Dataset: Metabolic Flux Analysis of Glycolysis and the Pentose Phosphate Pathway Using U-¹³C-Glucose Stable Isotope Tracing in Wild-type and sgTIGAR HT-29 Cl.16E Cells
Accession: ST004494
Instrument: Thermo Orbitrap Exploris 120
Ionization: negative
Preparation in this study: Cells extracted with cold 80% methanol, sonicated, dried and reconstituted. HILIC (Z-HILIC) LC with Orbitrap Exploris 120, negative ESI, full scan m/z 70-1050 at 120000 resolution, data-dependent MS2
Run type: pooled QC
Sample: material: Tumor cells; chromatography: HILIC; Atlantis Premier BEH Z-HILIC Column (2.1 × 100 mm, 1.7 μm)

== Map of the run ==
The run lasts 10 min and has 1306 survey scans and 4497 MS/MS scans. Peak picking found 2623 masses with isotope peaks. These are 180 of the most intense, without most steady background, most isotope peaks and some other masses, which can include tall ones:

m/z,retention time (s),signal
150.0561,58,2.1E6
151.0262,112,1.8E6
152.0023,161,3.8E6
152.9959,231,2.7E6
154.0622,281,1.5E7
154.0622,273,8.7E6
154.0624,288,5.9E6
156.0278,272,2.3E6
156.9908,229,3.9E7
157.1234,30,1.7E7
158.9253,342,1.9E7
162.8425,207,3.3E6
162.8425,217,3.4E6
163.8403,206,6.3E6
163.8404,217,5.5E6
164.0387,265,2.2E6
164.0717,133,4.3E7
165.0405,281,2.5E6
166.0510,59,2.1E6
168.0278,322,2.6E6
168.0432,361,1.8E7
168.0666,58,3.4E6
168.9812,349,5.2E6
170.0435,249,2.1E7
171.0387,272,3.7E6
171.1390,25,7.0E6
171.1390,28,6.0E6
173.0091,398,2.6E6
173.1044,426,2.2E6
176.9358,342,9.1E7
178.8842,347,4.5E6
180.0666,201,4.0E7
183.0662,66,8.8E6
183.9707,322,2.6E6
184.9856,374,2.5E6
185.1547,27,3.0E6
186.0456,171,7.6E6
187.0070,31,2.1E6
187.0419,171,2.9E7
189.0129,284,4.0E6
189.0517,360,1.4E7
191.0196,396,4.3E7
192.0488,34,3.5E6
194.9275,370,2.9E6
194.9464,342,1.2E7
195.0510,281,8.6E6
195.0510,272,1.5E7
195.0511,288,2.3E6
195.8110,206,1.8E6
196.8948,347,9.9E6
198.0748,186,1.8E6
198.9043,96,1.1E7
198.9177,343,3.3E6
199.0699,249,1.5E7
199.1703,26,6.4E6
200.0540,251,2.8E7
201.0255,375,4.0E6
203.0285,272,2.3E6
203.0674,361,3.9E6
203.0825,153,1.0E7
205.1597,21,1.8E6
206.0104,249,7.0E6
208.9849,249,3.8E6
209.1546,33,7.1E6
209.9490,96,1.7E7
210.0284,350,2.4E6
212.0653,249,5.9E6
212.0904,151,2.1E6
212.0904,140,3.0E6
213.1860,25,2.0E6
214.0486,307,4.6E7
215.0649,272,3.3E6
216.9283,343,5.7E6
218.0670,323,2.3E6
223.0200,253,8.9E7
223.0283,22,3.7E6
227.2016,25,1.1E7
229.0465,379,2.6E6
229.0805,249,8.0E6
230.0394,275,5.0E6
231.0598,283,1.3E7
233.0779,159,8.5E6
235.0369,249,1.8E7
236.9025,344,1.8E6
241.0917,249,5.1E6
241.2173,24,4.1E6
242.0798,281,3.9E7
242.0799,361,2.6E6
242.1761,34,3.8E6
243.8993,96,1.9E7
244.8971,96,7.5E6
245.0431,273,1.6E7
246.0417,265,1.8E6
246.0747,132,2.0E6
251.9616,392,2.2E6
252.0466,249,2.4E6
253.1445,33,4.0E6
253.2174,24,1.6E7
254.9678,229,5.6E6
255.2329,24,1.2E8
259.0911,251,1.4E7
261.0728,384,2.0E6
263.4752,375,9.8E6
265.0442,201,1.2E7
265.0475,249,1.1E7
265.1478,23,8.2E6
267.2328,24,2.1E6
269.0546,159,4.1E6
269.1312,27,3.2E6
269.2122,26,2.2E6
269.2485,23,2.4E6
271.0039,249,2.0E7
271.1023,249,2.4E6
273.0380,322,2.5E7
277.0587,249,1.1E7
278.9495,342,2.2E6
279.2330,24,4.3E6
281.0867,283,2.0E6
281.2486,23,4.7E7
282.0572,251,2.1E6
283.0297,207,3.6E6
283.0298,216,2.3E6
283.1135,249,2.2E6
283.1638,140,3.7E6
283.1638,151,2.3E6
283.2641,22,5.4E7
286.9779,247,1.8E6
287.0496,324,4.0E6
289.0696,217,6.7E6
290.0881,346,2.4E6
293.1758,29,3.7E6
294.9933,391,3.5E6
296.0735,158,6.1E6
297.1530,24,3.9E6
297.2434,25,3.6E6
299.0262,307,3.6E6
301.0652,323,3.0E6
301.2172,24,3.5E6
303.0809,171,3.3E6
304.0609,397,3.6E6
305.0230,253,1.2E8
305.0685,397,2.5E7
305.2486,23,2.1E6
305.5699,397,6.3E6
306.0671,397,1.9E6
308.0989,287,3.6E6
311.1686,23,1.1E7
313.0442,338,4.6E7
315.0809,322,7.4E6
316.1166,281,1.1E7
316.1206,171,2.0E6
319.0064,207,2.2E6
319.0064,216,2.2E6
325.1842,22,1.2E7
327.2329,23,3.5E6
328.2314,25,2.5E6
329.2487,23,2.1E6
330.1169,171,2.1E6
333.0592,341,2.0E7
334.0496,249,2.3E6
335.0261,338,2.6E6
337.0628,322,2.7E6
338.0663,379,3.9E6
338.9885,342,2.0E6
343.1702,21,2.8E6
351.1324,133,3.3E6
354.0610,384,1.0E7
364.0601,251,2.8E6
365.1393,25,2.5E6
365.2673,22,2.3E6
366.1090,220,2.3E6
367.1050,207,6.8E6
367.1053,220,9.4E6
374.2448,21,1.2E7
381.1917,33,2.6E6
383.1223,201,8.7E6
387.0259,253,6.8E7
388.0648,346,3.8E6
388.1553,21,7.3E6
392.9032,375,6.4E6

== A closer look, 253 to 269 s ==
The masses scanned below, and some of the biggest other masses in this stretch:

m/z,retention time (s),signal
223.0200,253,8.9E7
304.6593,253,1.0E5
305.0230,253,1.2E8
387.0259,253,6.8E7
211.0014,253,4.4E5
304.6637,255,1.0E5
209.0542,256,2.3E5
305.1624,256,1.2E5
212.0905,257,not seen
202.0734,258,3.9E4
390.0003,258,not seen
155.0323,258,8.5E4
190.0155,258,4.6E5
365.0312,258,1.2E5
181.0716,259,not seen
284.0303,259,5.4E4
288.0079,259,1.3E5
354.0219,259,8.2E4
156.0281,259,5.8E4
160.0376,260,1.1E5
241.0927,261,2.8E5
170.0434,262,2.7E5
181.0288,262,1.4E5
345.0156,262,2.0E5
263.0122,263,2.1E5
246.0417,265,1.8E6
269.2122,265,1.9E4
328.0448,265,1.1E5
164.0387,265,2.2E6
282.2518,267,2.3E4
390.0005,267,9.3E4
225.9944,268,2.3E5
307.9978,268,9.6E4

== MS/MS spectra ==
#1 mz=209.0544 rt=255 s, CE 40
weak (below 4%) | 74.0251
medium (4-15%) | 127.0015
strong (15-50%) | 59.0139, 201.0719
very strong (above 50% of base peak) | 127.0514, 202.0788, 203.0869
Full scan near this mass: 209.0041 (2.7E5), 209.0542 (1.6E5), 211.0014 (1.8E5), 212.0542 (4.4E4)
Small ions: 127.0514 C5H7N2O2-, 59.0139 C2H3O2-. No formula scored well. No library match. The spectrum may be mixed.

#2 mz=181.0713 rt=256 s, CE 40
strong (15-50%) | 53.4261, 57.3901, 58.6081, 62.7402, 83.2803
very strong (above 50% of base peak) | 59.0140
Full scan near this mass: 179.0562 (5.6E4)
Composition C6H13O6-; not identified further. This scan alone may not settle the call. Much of the strong signal is not assigned to this ion.

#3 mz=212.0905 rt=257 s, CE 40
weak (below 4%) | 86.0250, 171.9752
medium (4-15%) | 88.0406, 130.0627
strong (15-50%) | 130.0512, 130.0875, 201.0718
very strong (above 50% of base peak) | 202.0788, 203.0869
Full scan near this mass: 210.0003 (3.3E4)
Best ion formula, uncertain: C10H14NO4-. Much of the strong signal is not assigned to this ion.

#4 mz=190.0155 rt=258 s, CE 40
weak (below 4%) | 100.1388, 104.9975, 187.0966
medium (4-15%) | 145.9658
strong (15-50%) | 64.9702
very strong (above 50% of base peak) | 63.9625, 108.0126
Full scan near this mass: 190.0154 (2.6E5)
Best ion formula, uncertain: C4H7F3NO2S-. Estimated probability 0.57.
Candidates for C4H8F3NO2S [M-H]-, with the chance of each: 2,2,2-trifluoro-N,N-dimethylethanesulfonamide, CN(C)S(=O)(=O)CC(F)(F)F (11%); CN(C)S(=O)(=O)C(F)C(F)F (in silico) (7%); none of these (82%)
Peaks: 64.9702 HO2S- loss of C4H6F3N; 108.0126 C2H6NO2S- loss of C2HF3

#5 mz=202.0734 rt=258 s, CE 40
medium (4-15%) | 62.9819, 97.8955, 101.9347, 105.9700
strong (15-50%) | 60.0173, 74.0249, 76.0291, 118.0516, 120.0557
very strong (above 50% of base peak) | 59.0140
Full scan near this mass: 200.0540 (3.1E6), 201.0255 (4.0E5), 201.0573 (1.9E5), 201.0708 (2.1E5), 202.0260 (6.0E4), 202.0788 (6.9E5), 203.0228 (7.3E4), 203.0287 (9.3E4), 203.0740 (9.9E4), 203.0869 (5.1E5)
Small ions: 74.0249 C2H4NO2-, 59.0140 C2H3O2-. No formula scored well. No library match. The spectrum may be mixed.

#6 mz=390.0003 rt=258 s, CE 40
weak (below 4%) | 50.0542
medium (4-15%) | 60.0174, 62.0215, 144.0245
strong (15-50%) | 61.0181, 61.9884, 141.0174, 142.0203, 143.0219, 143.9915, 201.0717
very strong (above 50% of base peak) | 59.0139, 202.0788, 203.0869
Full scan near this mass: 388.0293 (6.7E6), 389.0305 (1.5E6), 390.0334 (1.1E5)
Probably not a sample metabolite as such: salt cluster ion, C8H12NO11Na4-. Estimated probability 0.96.

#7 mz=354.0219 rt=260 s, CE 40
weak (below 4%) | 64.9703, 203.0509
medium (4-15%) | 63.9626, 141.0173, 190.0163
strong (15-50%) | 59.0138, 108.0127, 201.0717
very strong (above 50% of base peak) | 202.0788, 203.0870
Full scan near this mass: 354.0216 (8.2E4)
Small ions: 59.0138 C2H3O2-. Formula candidates: C16H15Cl2NO2P-, score 0.15. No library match.

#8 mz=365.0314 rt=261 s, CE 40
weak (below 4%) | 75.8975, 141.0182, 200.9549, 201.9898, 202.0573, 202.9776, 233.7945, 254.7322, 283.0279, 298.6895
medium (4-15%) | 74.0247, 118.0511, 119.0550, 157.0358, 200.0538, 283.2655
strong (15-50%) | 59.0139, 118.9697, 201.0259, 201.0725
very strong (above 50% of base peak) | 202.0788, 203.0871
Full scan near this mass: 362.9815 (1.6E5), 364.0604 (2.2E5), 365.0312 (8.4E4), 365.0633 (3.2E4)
Small ions: 118.0511 C4H8NO3-, 59.0139 C2H3O2-. No formula scored well. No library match.

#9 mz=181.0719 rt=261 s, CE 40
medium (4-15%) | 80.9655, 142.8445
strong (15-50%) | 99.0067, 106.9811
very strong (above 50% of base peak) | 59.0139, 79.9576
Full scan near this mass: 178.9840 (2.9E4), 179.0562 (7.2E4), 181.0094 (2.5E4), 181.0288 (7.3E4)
Likely formula C5H12O4 ([M+HCOO]-, ion C6H13O6-).

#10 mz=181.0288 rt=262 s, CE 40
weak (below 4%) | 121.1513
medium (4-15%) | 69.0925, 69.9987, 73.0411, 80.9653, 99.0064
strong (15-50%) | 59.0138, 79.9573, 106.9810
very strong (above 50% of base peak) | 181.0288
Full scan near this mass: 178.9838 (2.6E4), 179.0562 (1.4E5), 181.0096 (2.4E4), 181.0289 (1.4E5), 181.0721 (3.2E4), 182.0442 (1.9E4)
[M-H]- of C4H10N2O4S, probably 2-[(2-aminoacetyl)amino]ethanesulfonic acid, NCC(=O)NCCS(=O)(=O)O. Estimated probability 0.72.
Candidates for C4H10N2O4S [M-H]-, with the chance of each: 2-[(2-aminoacetyl)amino]ethanesulfonic acid, NCC(=O)NCCS(=O)(=O)O (72%); none of these (28%)
Peaks: 59.0138 C2H3O2- loss of C2H6N2O2S; 73.0411 C2H5N2O- loss of C2H4O3S; 80.9653 HO3S- loss of C4H8N2O; 106.9810 C2H3O3S- loss of C2H6N2O; 181.0288 C4H9N2O4S- (precursor)

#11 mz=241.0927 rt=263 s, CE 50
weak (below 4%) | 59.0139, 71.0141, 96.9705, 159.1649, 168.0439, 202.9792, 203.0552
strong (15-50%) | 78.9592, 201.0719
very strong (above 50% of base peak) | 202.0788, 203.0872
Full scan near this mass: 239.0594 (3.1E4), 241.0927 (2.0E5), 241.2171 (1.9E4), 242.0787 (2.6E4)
Best ion formula, uncertain: C8H17O8-. Much of the strong signal is not assigned to this ion.

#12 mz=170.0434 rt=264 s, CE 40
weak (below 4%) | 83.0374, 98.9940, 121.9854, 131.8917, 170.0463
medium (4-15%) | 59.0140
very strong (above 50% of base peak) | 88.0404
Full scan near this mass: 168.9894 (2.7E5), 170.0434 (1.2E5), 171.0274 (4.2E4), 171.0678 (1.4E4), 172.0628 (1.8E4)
Small ions: 88.0404 C3H6NO2-, 59.0140 C2H3O2-. No formula scored well. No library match.

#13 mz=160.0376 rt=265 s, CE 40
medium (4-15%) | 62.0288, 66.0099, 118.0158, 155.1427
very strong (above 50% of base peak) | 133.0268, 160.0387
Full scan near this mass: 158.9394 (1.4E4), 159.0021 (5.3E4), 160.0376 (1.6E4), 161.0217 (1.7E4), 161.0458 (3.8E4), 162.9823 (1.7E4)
Likely formula C5H3N7 ([M-H]-, ion C5H2N7-). Estimated probability 0.99.
Candidates for C5H3N7 [M-H]-, with the chance of each: N#CNc1nc(N)nc(C#N)n1 (in silico) (13%); [4-(cyanoamino)-1,3,5-triazin-2-yl]cyanamide, N#CNc1ncnc(NC#N)n1 (6%); N#Cc1nnc2ncnn2c1N (4%); N#Cc1nc(-n2cnnc2)n[nH]1 (in silico) (3%); none of these (74%)

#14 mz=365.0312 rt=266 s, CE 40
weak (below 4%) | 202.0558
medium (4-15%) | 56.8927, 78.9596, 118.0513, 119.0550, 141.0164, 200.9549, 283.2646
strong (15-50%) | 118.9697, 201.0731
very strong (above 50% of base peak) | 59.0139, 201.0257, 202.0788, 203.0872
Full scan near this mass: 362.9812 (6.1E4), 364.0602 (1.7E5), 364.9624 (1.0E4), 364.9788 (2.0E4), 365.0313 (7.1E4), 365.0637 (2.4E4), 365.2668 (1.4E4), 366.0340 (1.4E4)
Small ions: 118.0513 C4H8NO3-, 59.0139 C2H3O2-. No formula scored well. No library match.

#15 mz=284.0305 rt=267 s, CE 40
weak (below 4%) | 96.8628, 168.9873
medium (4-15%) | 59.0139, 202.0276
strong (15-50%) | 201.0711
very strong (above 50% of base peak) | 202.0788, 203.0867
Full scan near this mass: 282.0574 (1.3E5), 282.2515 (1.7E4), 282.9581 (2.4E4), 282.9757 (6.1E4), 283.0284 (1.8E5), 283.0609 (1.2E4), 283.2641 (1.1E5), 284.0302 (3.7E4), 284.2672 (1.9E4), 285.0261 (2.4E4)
Formula candidates: C16H11ClNS-, score 0.73. Top candidate: [M-H]- of C16H12ClNS. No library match.

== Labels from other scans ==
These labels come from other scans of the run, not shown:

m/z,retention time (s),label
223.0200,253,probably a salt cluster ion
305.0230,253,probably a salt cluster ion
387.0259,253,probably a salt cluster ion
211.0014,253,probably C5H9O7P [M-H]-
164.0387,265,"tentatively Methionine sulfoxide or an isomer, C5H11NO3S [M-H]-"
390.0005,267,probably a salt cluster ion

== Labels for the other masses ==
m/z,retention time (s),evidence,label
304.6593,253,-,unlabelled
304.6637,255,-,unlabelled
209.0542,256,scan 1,unlabelled
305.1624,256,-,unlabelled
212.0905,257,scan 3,"tentatively C10H14NO4- (the spectrum may be mixed) (not in the survey scan, so doubtful)"
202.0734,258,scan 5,unlabelled
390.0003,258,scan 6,"probably a salt cluster ion (not in the survey scan, so doubtful)"
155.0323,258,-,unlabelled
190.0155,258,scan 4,tentatively C4H7F3NO2S-
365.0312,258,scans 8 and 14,unlabelled
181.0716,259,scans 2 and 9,"probably C5H12O4 [M+HCOO]- (not in the survey scan, so doubtful)"
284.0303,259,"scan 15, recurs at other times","unlabelled (perhaps background, or a peak's tail)"
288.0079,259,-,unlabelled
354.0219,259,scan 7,unlabelled
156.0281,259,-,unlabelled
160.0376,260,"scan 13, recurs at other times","probably C5H3N7 [M-H]- (perhaps background, or a peak's tail)"
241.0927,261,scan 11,tentatively C8H17O8- (the spectrum may be mixed)
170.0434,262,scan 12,unlabelled
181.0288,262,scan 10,"likely 2-[(2-aminoacetyl)amino]ethanesulfonic acid, C4H10N2O4S [M-H]-"
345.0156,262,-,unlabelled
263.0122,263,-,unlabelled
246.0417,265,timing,probably [M-H+CH3COONa]- of the molecule that gives 164.0387 (tentatively Methionine sulfoxide or an isomer)
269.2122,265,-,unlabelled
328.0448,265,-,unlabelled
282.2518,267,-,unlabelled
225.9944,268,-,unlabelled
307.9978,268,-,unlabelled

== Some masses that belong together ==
- At 265 s, 2 masses probably come from one molecule, tentatively Methionine sulfoxide or an isomer (C5H11NO3S): 164.0387 [M-H]- and 246.0417 [M-H+CH3COONa]-.